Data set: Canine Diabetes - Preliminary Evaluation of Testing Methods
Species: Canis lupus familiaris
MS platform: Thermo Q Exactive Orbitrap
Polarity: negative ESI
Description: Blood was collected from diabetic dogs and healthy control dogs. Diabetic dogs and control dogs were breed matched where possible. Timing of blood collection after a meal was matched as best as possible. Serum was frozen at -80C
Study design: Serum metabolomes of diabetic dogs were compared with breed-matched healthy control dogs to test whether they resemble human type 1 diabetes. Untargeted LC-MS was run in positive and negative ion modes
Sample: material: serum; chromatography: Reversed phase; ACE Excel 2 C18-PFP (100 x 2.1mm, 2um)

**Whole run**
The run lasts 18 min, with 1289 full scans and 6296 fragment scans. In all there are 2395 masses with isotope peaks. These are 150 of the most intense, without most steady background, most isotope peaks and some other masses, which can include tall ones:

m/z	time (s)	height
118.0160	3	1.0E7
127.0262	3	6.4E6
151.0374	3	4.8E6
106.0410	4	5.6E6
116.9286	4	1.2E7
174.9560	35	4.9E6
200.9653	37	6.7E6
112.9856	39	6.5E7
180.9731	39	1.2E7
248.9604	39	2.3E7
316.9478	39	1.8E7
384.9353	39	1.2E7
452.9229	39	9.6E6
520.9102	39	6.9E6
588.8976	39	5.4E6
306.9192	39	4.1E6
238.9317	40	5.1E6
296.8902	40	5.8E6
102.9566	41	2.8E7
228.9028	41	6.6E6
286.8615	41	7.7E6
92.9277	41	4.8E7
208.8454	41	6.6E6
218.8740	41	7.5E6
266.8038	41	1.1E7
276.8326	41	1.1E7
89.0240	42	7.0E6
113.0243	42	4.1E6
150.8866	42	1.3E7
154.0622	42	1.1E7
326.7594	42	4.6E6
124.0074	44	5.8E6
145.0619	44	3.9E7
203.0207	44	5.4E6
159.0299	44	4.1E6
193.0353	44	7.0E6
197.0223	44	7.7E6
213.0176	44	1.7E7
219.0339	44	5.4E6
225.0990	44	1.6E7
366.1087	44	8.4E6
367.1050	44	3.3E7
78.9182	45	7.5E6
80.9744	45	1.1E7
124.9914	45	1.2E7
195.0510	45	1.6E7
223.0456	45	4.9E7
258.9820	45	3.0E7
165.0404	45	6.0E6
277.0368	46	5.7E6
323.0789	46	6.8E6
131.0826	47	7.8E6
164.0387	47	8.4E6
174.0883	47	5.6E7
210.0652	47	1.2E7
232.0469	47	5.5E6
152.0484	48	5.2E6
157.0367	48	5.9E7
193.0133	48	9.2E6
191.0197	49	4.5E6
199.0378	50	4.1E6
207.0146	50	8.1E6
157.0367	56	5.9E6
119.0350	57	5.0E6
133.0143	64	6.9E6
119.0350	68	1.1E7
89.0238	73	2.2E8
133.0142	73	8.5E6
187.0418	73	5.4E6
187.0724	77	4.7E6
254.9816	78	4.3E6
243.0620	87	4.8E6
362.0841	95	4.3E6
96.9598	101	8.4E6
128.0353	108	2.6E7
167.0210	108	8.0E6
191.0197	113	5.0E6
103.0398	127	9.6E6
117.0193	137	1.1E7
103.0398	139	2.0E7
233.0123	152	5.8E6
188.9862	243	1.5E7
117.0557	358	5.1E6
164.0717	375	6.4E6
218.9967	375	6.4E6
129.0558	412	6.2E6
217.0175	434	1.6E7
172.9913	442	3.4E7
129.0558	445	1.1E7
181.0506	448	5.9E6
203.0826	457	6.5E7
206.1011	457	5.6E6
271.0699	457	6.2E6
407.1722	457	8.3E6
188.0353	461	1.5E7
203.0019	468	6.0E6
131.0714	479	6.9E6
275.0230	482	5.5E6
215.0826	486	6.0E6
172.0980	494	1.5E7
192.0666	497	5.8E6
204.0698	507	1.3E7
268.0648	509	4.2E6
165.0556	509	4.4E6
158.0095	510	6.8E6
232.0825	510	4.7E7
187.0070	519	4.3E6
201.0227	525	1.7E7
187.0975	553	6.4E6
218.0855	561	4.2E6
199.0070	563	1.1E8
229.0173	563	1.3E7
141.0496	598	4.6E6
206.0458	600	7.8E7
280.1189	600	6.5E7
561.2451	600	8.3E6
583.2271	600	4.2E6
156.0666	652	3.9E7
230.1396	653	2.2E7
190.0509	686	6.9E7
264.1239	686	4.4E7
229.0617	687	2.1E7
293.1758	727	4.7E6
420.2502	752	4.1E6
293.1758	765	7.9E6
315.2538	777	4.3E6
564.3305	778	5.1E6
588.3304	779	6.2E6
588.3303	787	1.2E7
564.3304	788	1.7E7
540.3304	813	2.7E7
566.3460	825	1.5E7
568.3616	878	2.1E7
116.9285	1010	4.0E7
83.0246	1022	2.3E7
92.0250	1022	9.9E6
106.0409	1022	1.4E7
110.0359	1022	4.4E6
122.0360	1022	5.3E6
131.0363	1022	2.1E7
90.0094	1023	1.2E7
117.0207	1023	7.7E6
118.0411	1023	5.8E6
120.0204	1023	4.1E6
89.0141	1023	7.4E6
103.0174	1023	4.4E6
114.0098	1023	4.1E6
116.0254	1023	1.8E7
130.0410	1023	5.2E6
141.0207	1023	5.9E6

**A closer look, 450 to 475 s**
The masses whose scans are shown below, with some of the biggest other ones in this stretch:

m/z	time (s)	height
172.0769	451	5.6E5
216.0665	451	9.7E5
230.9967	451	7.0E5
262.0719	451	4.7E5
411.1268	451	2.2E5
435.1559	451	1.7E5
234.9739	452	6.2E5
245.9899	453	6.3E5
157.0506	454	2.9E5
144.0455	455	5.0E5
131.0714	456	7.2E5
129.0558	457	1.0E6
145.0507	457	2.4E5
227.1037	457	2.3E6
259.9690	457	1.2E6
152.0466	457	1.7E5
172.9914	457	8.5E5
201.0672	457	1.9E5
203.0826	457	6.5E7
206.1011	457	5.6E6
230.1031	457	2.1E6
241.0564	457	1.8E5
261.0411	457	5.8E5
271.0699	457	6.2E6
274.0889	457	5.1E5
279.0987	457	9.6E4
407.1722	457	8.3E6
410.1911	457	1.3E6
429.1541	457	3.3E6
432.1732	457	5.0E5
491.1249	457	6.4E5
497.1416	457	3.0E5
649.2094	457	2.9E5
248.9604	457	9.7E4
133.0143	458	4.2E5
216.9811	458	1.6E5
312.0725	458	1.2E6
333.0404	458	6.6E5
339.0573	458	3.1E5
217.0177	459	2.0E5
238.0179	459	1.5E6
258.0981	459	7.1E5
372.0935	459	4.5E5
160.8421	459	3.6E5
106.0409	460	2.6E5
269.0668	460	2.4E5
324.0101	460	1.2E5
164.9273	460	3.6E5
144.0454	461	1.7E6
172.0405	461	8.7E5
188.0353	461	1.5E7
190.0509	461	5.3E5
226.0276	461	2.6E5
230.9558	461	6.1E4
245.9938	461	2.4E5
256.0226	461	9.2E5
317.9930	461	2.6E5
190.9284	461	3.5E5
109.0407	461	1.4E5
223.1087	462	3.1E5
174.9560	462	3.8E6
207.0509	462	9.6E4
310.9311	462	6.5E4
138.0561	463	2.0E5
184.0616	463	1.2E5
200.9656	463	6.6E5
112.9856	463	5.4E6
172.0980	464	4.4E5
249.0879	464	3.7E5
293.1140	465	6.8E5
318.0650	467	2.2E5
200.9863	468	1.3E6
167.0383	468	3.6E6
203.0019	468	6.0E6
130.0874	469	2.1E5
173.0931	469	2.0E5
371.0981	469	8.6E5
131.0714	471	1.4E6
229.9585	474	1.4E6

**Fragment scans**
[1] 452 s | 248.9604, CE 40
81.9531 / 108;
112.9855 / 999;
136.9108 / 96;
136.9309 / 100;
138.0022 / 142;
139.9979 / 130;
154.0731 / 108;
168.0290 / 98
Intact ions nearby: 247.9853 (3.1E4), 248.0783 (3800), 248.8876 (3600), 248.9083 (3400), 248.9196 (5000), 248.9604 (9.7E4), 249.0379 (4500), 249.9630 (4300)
Reads as inorganic or metal-containing ion. This scan alone may not settle the call.

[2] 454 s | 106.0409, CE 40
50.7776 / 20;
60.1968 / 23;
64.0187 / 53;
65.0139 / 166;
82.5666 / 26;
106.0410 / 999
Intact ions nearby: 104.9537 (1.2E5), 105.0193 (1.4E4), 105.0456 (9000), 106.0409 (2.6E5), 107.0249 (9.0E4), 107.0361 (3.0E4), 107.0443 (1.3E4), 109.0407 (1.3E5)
Likely formula C5H5N3 ([M-H]-, ion C5H4N3-).
Annotated peaks: 64.0187 = C4H2N- (CH2N2 lost); 65.0139 = C3HN2- (C2H3N lost); 106.0410 = C5H4N3- precursor

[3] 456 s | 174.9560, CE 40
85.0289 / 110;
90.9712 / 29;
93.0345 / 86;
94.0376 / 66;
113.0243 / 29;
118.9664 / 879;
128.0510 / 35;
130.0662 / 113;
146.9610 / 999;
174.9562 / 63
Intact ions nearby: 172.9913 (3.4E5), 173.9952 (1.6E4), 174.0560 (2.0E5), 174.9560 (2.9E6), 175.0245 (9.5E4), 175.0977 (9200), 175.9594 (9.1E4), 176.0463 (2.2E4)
Reads as calcium adduct ion (CaC3H3O6-).

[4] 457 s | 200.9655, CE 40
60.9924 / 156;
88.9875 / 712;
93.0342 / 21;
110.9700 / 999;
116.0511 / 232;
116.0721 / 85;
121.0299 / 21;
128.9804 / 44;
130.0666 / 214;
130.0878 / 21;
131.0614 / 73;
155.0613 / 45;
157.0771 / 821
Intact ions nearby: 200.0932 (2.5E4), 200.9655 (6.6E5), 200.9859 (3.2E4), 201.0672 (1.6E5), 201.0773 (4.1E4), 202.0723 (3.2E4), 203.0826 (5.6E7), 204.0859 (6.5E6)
Reads as inorganic or metal-containing ion. This scan alone may not settle the call.

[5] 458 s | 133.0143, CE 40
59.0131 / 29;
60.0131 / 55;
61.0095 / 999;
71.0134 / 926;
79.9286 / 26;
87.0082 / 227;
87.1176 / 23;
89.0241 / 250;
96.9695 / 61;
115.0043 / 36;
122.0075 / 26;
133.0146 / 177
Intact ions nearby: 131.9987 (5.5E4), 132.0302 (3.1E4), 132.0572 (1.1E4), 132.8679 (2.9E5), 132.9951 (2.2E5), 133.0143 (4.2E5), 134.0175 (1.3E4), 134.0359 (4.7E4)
Ion formula C4H5O5-; adduct and structure open. The spectrum may be mixed.
Annotated peaks: 71.0134 = C3H3O2- (CH2O3 lost); 87.0082 = C3H3O3- (CH2O2 lost); 89.0241 = C3H5O3- (CO2 lost); 133.0146 = C4H5O5- precursor

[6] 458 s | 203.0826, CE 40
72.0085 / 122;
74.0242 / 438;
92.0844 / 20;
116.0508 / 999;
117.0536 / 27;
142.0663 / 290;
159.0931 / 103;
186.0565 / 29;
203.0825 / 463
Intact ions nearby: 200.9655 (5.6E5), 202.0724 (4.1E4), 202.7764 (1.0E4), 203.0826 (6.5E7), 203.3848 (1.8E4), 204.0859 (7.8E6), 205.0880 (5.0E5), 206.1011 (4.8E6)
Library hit: Tryptophan; C11H12N2O2; [M-H]-; NC(Cc1c[nH]c2ccccc12)C(=O)O.
Annotated peaks: 72.0085 = C2H2NO2-; 74.0242 = C2H4NO2- glycinate; 116.0508 = C8H6N- (piece *c1c[nH]c2ccccc12); 142.0663 = C10H8N- (CH3NO2 lost); 159.0931 = C10H11N2- (CO2 lost); 186.0565 = C11H8NO2- (NH3 lost); 203.0825 = C11H11N2O2- precursor

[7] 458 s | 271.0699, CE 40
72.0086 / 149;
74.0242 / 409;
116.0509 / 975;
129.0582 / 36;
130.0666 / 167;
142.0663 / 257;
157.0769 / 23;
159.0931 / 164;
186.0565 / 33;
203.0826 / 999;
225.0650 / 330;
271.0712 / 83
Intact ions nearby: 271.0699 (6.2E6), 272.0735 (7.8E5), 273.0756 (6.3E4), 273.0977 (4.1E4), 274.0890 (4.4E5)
Elutes with scan 6, and together they fit one molecule, C11H12N2O2, as [M-H]- there and [M-H+HCOONa]- here. The ion is then C12H12N2NaO4-.
Annotated peaks: 72.0086 = C2H2NO2-; 74.0242 = C2H4NO2-; 116.0509 = C8H6N-; 130.0666 = C9H8N-; 142.0663 = C10H8N-; 159.0931 = C10H11N2-; 203.0826 = C11H11N2O2- (CHNaO2 lost); 225.0650 = C11H10N2NaO2- (CH2O2 lost); 271.0712 = C12H12N2NaO4- precursor

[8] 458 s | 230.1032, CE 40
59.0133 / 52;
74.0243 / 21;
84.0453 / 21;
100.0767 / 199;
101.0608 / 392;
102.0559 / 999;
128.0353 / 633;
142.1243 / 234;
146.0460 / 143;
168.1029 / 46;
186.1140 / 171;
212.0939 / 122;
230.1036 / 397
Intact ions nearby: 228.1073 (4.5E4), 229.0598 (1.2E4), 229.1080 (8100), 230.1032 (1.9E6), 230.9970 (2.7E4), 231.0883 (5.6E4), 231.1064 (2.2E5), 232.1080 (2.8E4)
Ion formula C10H16NO5-; adduct and structure open. Likely class: Carboxylic acids and derivatives.
Annotated peaks: 59.0133 = C2H3O2-; 100.0767 = C5H10NO-; 101.0608 = C5H9O2-; 102.0559 = C4H8NO2-; 128.0353 = C5H6NO3-; 142.1243 = C8H16NO- (C2O4 lost); 146.0460 = C5H8NO4- (C5H8O lost); 168.1029 = C9H14NO2- (CH2O3 lost); 186.1140 = C9H16NO3- (CO2 lost); 212.0939 = C10H14NO4- (H2O lost); 230.1036 = C10H16NO5- precursor

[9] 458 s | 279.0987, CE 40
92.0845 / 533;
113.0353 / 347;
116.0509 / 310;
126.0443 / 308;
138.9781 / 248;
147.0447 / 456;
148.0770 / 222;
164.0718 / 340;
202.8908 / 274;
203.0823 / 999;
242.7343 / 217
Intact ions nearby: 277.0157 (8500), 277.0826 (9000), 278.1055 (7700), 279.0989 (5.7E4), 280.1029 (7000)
Tentative composition C13H15N2O5-.
Annotated peaks: 113.0353 = C4H5N2O2-; 116.0509 = C8H6N-; 126.0443 = C5H6N2O2-•; 147.0447 = C9H7O2-; 148.0770 = C9H10NO-; 164.0718 = C9H10NO2-; 203.0823 = C11H11N2O2- (C2H4O3 lost)

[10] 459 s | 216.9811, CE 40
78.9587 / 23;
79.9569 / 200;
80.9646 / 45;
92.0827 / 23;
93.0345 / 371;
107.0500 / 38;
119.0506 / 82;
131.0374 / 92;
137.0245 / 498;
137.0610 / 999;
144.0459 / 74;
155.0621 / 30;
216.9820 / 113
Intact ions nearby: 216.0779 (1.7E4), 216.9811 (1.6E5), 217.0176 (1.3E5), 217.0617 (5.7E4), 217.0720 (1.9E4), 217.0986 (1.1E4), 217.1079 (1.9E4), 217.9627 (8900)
Likely formula C7H6O6S ([M-H]-, ion C7H5O6S-). The spectrum may be mixed.
Annotated peaks: 80.9646 = HO3S-; 93.0345 = C6H5O-; 137.0245 = C7H5O3- (SO3 lost); 216.9820 = C7H5O6S- precursor

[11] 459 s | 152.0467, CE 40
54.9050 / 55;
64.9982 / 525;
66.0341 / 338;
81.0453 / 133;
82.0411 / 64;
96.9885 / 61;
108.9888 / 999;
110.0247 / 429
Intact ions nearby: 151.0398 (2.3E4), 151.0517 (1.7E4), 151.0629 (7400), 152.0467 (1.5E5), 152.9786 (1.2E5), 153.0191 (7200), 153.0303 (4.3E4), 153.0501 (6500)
Tentative composition C6H6N3O2-. Some main peaks are unassigned, so the spectrum may be mixed.

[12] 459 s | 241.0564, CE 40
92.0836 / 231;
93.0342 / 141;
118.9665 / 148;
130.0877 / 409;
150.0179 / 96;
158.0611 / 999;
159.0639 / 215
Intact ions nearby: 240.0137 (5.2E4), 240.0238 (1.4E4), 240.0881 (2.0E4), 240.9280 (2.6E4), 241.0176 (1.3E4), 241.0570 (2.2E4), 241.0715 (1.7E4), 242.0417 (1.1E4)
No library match. Formula: undetermined. The spectrum may be mixed.

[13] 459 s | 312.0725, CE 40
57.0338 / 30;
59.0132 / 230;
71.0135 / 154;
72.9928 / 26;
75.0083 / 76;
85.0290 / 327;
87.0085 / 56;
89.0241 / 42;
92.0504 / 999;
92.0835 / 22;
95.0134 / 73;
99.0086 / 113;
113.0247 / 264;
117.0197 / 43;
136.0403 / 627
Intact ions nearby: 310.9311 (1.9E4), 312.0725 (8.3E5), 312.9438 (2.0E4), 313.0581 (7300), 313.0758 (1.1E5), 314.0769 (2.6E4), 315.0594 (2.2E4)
Likely formula C13H15NO8 ([M-H]-, ion C13H14NO8-).
Annotated peaks: 59.0132 = C2H3O2-; 71.0135 = C3H3O2-; 75.0083 = C2H3O3-; 85.0290 = C4H5O2-; 87.0085 = C3H3O3-; 89.0241 = C3H5O3-; 92.0504 = C6H6N-; 95.0134 = C5H3O2-; 99.0086 = C4H3O3-; 113.0247 = C5H5O3-; 117.0197 = C4H5O4-; 136.0403 = C7H6NO2-

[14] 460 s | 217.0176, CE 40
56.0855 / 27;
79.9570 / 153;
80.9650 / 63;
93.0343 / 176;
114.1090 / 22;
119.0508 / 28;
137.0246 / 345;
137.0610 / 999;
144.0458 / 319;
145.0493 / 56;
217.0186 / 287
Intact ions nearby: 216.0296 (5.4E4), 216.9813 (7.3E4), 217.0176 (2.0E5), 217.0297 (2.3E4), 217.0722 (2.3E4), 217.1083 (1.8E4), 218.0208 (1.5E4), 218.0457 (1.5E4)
Likely formula C8H10O5S ([M-H]-, ion C8H9O5S-). Likely class: Organic sulfuric acids and derivatives.
Possible structures for C8H10O5S [M-H]- (probability): 0.12 2-methoxy-4-methylphenol sulfate, COc1cc(C)ccc1OS(=O)(=O)O; 0.10 (5-ethyl-2-hydroxyphenyl)oxidanesulfonic acid, CCc1ccc(O)c(OS(=O)(=O)O)c1; 0.04 Tyrosol 4-sulfate, O=S(=O)(O)Oc1ccc(CCO)cc1; 0.03 (4-ethyl-2-hydroxyphenyl) hydrogen sulfate, CCc1ccc(OS(=O)(=O)O)c(O)c1 (in silico); 0.71 something else
Annotated peaks: 80.9650 = HO3S-; 93.0343 = C6H5O-; 137.0246 = C7H5O3- (CH4O2S lost); 137.0610 = C8H9O2- (SO3 lost); 217.0186 = C8H9O5S- precursor

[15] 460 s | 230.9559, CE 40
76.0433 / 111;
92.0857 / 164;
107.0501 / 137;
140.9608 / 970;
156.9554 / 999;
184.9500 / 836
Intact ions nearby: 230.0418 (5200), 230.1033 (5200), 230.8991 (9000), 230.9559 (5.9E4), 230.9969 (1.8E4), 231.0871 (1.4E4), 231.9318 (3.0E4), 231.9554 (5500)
Reads as inorganic or metal-containing ion. This scan alone may not settle the call.

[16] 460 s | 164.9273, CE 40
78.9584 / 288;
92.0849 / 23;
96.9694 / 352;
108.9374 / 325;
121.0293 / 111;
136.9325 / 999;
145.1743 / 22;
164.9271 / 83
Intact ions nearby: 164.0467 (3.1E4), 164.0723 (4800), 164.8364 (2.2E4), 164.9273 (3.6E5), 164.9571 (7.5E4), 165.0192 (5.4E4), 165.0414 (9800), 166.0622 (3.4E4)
Reads as inorganic or metal-containing ion.

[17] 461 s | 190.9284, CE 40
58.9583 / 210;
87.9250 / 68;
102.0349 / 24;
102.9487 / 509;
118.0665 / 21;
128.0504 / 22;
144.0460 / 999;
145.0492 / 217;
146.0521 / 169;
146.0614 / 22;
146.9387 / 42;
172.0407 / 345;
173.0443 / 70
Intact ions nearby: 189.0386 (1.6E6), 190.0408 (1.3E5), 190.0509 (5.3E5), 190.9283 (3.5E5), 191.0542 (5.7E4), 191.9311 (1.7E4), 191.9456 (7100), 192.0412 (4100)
Reads as inorganic or metal-containing ion. This scan alone may not settle the call.

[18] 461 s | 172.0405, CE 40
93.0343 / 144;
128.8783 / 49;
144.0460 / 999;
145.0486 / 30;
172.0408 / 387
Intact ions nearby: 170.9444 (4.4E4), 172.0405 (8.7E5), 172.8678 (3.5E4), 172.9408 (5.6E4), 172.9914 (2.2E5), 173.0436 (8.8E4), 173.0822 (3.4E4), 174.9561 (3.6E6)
Likely formula C10H7NO2 ([M-H]-, ion C10H6NO2-).
Annotated peaks: 144.0460 = C9H6NO- (CO lost); 172.0408 = C10H6NO2- precursor

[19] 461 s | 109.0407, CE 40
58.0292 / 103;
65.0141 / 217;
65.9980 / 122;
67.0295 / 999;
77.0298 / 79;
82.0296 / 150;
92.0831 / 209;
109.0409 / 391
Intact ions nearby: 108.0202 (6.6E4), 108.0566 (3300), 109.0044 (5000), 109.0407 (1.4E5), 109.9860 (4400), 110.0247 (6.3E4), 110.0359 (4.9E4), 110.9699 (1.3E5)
Likely formula C5H6N2O ([M-H]-, ion C5H5N2O-).
Possible structures for C5H6N2O [M-H]- (probability): 0.43 N-[(Z)-2-cyanoethenyl]acetamide, CC(=O)NC=CC#N; 0.08 N-(1-cyanoethenyl)acetamide, C=C(C#N)NC(C)=O; 0.49 something else
Annotated peaks: 65.0141 = C3HN2- (C2H4O lost); 65.9980 = C3NO- (C2H5N lost); 67.0295 = C3H3N2- (C2H2O lost); 82.0296 = C4H4NO- (HCN lost); 109.0409 = C5H5N2O- precursor

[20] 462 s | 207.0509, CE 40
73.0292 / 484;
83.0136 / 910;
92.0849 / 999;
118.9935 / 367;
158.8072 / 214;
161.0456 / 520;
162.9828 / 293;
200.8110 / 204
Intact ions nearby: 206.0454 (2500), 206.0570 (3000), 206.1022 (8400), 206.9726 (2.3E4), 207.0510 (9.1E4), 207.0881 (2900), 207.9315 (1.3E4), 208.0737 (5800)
Ion formula C7H11O7-; adduct and structure open. Some main peaks are unassigned, so the spectrum may be mixed.

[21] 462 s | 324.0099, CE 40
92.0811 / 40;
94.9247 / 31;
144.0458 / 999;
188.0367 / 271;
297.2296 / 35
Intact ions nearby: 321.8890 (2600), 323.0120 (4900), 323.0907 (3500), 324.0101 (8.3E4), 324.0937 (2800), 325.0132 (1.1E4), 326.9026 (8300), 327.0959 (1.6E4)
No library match. Candidate ion formulas, none certain: C12H7FN3O5S-, score 0.37.

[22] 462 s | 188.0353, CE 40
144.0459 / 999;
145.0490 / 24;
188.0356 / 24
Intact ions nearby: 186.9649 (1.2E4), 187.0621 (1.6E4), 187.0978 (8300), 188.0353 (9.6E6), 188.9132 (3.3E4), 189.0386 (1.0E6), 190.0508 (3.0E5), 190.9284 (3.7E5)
Likely formula C10H7NO3 ([M-H]-, ion C10H6NO3-).
Possible structures for C10H7NO3 [M-H]- (probability): 0.36 Kynurenic acid, O=C(O)c1cc(=O)c2ccccc2[nH]1; 0.04 4-oxo-1H-quinoline-3-carboxylic acid, O=C(O)c1cnc2ccccc2c1O; 0.60 something else
Annotated peaks: 144.0459 = C9H6NO- (CO2 lost); 188.0356 = C10H6NO3- precursor

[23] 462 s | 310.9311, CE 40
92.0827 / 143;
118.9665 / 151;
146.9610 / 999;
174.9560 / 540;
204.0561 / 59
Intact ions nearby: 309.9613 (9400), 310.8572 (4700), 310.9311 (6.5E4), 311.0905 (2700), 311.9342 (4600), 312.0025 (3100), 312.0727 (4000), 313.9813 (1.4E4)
Reads as inorganic or metal-containing ion. This scan alone may not settle the call.

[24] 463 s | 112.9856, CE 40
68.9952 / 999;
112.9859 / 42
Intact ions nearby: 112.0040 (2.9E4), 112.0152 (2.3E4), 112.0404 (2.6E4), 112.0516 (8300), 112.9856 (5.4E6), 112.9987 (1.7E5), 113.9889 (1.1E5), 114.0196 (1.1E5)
Likely Trifluoroacetic acid, O=C(O)C(F)(F)F (C2HF3O2, [M-H]-). Likely class: Carboxylic acids and derivatives. This scan alone may not settle the call.
Possible structures for C2HF3O2 [M-H]- (probability): 0.76 Trifluoroacetic acid, O=C(O)C(F)(F)F; 0.24 something else
Annotated peaks: 68.9952 = CF3- (CO2 lost); 112.9859 = C2F3O2- precursor

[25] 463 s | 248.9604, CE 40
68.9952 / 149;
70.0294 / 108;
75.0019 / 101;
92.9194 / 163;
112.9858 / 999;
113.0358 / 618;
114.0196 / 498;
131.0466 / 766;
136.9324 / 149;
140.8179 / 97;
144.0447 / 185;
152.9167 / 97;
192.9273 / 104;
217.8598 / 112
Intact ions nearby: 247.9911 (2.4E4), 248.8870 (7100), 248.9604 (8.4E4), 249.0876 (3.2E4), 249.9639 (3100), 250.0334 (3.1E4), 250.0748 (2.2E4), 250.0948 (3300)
Reads as inorganic or metal-containing ion. This scan alone may not settle the call.

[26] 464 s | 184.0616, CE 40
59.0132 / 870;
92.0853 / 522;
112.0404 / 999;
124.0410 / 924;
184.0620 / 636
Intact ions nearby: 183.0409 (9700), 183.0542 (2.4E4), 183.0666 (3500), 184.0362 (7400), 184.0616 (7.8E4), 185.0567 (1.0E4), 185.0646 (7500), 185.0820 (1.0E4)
Ion formula C8H10NO4-; adduct and structure open.
Annotated peaks: 59.0132 = C2H3O2-; 112.0404 = C5H6NO2- (C3H4O2 lost); 124.0410 = C6H6NO2- (C2H4O2 lost); 184.0620 = C8H10NO4- precursor

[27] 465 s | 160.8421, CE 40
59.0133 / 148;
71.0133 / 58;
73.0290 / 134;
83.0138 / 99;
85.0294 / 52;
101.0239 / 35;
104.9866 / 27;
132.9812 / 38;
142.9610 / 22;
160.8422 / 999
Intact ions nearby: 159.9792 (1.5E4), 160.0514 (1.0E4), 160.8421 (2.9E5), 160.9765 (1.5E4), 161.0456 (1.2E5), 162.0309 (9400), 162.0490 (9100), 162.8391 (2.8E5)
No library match. Formula: undetermined.

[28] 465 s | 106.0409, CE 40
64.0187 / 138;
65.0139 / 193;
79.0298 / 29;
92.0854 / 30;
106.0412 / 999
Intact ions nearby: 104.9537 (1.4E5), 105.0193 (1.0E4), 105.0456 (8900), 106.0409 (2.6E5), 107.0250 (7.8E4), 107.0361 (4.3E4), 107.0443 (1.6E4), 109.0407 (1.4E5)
Likely formula C5H5N3 ([M-H]-, ion C5H4N3-).
Possible structures for C5H5N3 [M-H]- (probability): 0.06 2-(1-aminoethylidene)propanedinitrile, CC(N)=C(C#N)C#N; 0.05 CC(CC#N)=NC#N (in silico); 0.89 something else
Annotated peaks: 64.0187 = C4H2N- (CH2N2 lost); 65.0139 = C3HN2- (C2H3N lost); 79.0298 = C4H3N2- (HCN lost); 106.0412 = C5H4N3- precursor

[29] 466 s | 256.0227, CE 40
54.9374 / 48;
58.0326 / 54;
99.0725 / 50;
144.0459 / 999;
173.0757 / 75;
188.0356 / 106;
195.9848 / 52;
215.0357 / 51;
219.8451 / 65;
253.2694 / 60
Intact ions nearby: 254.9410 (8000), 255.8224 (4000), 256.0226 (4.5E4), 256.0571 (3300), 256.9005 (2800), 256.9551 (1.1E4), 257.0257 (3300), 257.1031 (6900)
Elutes with scan 22, and the two masses fit one molecule, C10H7NO3, as [M-H]- there and [M-H+HCOONa]- here. The ion is then C11H7NNaO5-.
Annotated peaks: 144.0459 = C9H6NO-; 188.0356 = C10H6NO3- (CHNaO2 lost)

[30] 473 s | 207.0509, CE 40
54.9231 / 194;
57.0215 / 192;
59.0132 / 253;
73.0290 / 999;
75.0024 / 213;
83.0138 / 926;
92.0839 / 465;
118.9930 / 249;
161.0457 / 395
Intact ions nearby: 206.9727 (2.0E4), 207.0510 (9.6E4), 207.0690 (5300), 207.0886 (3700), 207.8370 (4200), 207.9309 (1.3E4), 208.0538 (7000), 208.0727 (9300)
Ion formula C7H11O7-; adduct and structure open.
Annotated peaks: 59.0132 = C2H3O2-; 73.0290 = C3H5O2-; 83.0138 = C4H3O2-; 161.0457 = C6H9O5- (CH2O2 lost)

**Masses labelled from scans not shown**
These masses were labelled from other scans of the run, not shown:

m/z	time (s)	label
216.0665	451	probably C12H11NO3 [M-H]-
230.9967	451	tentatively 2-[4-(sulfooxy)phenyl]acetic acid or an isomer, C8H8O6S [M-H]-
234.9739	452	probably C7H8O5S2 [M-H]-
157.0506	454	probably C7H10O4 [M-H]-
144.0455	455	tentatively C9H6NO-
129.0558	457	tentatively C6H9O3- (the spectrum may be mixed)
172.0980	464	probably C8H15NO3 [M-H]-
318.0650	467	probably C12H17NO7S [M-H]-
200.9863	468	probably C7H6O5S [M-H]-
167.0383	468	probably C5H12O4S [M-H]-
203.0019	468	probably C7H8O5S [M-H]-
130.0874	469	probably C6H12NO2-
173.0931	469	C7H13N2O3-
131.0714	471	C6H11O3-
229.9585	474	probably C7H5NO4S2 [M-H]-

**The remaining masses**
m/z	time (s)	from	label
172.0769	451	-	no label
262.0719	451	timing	probably [M+HCOO]- of the molecule that gives 216.0665 (C12H11NO3)
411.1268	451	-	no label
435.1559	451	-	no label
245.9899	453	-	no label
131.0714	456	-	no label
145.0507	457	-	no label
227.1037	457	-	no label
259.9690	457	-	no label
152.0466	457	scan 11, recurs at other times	tentatively C6H6N3O2- (the spectrum may be mixed) (perhaps background, or a peak's tail)
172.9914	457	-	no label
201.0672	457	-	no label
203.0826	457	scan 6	putatively Tryptophan, C11H12N2O2 [M-H]-
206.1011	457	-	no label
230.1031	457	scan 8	C10H16NO5-
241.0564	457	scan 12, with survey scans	probably an isotope peak of 239.0592
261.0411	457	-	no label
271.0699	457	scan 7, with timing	probably [M-H+HCOONa]- of the molecule that gives 203.0826 (putatively Tryptophan)
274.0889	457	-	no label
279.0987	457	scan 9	tentatively C13H15N2O5-
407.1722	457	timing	probably [2M-H]- of the molecule that gives 203.0826 (putatively Tryptophan)
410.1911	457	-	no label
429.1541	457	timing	probably [2M+Na-2H]- of the molecule that gives 203.0826 (putatively Tryptophan)
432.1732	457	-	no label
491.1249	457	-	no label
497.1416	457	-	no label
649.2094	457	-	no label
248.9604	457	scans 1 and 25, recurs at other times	probably an inorganic or metal-containing ion (perhaps background, or a peak's tail)
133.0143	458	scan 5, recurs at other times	C4H5O5- (the spectrum may be mixed) (perhaps background, or a peak's tail)
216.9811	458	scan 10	probably C7H6O6S [M-H]- (the spectrum may be mixed)
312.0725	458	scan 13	probably C13H15NO8 [M-H]-
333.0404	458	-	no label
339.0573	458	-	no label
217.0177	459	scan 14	probably C8H10O5S [M-H]-
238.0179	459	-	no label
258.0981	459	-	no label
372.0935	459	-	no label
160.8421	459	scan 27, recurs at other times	no label (perhaps background, or a peak's tail)
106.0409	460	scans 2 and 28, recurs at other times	probably C5H5N3 [M-H]- (perhaps background, or a peak's tail)
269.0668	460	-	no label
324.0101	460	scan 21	no label
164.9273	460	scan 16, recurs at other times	probably an inorganic or metal-containing ion (perhaps background, or a peak's tail)
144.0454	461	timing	probably an in-source fragment of the molecule that gives 188.0353 (C10H7NO3)
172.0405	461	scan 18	probably C10H7NO2 [M-H]-
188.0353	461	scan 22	probably C10H7NO3 [M-H]-
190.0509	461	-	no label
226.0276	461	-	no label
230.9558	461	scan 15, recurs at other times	probably an inorganic or metal-containing ion (perhaps background, or a peak's tail)
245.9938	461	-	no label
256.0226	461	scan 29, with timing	probably [M-H+HCOONa]- of the molecule that gives 188.0353 (C10H7NO3)
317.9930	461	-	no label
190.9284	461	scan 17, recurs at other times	probably an inorganic or metal-containing ion (perhaps background, or a peak's tail)
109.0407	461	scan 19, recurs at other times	probably C5H6N2O [M-H]- (perhaps background, or a peak's tail)
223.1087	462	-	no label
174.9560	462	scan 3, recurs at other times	probably a calcium adduct ion (perhaps background, or a peak's tail)
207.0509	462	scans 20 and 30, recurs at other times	probably C7H11O7- (the spectrum may be mixed) (perhaps background, or a peak's tail)
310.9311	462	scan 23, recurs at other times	probably an inorganic or metal-containing ion (perhaps background, or a peak's tail)
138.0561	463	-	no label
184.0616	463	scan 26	C8H10NO4-
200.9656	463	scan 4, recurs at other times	probably an inorganic or metal-containing ion (perhaps background, or a peak's tail)
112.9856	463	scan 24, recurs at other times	likely Trifluoroacetic acid, C2HF3O2 [M-H]-, usually a lab contaminant (perhaps background, or a peak's tail)
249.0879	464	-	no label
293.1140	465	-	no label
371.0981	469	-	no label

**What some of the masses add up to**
- At 451 s, 2 masses probably come from one molecule, C12H11NO3: 216.0665 [M-H]- and 262.0719 [M+HCOO]-.
- At 457 s, 4 masses probably come from one molecule, putatively Tryptophan (C11H12N2O2): 203.0826 [M-H]-, 271.0699 [M-H+HCOONa]-, 407.1722 [2M-H]- and 429.1541 [2M+Na-2H]-.
- At 461 s, 3 masses probably come from one molecule, C10H7NO3: 188.0353 [M-H]-, 256.0226 [M-H+HCOONa]- and 144.0454 fragment.